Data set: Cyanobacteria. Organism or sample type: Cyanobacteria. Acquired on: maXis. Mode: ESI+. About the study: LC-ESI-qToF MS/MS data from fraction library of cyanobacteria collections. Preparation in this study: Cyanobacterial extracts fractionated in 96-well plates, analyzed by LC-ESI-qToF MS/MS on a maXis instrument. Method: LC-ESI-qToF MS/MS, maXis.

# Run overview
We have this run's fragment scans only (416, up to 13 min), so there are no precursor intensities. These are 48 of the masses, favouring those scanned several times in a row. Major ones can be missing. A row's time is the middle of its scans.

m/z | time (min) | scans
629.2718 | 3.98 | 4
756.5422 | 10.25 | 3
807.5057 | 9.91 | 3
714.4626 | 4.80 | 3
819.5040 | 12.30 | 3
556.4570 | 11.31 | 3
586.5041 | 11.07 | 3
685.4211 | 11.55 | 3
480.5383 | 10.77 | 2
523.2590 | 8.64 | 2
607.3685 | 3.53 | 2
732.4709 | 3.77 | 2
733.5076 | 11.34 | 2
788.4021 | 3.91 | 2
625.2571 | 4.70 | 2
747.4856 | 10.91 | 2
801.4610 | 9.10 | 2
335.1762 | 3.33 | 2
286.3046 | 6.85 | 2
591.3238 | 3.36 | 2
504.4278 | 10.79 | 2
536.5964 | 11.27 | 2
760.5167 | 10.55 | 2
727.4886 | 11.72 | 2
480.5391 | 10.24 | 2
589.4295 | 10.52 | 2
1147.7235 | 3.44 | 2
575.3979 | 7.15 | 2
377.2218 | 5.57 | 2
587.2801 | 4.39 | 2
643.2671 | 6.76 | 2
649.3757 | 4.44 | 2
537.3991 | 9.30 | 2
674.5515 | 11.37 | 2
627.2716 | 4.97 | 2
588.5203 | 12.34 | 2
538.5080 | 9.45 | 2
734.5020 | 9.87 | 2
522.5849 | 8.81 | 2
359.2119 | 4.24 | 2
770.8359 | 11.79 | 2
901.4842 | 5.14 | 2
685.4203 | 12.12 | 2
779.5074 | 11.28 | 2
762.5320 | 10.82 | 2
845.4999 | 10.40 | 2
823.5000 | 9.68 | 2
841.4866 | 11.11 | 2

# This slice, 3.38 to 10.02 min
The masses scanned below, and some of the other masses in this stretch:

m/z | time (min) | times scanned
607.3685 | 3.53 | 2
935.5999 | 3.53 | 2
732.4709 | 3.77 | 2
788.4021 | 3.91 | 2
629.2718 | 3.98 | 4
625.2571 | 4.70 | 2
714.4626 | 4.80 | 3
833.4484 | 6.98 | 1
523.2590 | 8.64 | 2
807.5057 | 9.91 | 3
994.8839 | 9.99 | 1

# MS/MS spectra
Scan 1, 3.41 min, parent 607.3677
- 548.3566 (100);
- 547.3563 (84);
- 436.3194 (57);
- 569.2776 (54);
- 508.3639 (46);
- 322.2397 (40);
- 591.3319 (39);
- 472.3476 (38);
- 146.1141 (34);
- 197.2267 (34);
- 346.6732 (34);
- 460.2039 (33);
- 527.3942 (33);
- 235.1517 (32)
Best ion formula, uncertain: C28H56NaO12+. This ion alone may not settle the call.

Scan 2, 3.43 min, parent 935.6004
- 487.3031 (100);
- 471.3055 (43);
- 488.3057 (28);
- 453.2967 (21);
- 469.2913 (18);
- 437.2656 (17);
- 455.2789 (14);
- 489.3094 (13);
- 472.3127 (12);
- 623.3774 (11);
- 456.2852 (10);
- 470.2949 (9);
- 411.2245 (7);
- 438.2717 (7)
Best ion formula, uncertain: C52H84N2NaO11+. This ion alone may not settle the call.
Annotated peaks: 472.3127 C21H46NO10+

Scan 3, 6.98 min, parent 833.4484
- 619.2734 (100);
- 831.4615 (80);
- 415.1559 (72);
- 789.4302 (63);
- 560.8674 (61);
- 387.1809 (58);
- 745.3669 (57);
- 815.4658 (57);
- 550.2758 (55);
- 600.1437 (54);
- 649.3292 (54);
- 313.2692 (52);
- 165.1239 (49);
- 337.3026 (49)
Best ion formula, uncertain: C44H66N4NaO8S+. This ion alone may not settle the call.
Annotated peaks: 313.2692 C18H37N2S+

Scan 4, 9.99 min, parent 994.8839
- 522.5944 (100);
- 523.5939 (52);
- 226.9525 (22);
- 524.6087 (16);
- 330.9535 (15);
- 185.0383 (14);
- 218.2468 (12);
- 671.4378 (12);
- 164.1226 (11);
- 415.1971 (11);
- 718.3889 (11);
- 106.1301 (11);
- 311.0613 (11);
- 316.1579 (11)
Best ion formula, uncertain: C64H116NO6+. Some main peaks are unassigned, so the spectrum may be mixed.

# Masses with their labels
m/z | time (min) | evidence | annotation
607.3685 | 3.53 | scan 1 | tentatively C28H56NaO12+
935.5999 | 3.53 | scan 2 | tentatively C52H84N2NaO11+
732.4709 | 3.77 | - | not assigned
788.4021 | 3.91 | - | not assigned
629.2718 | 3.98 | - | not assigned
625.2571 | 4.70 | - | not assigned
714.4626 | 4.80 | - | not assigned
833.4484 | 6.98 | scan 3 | tentatively C44H66N4NaO8S+
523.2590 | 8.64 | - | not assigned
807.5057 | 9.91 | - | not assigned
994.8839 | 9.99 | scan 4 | tentatively C64H116NO6+ (the spectrum may be mixed)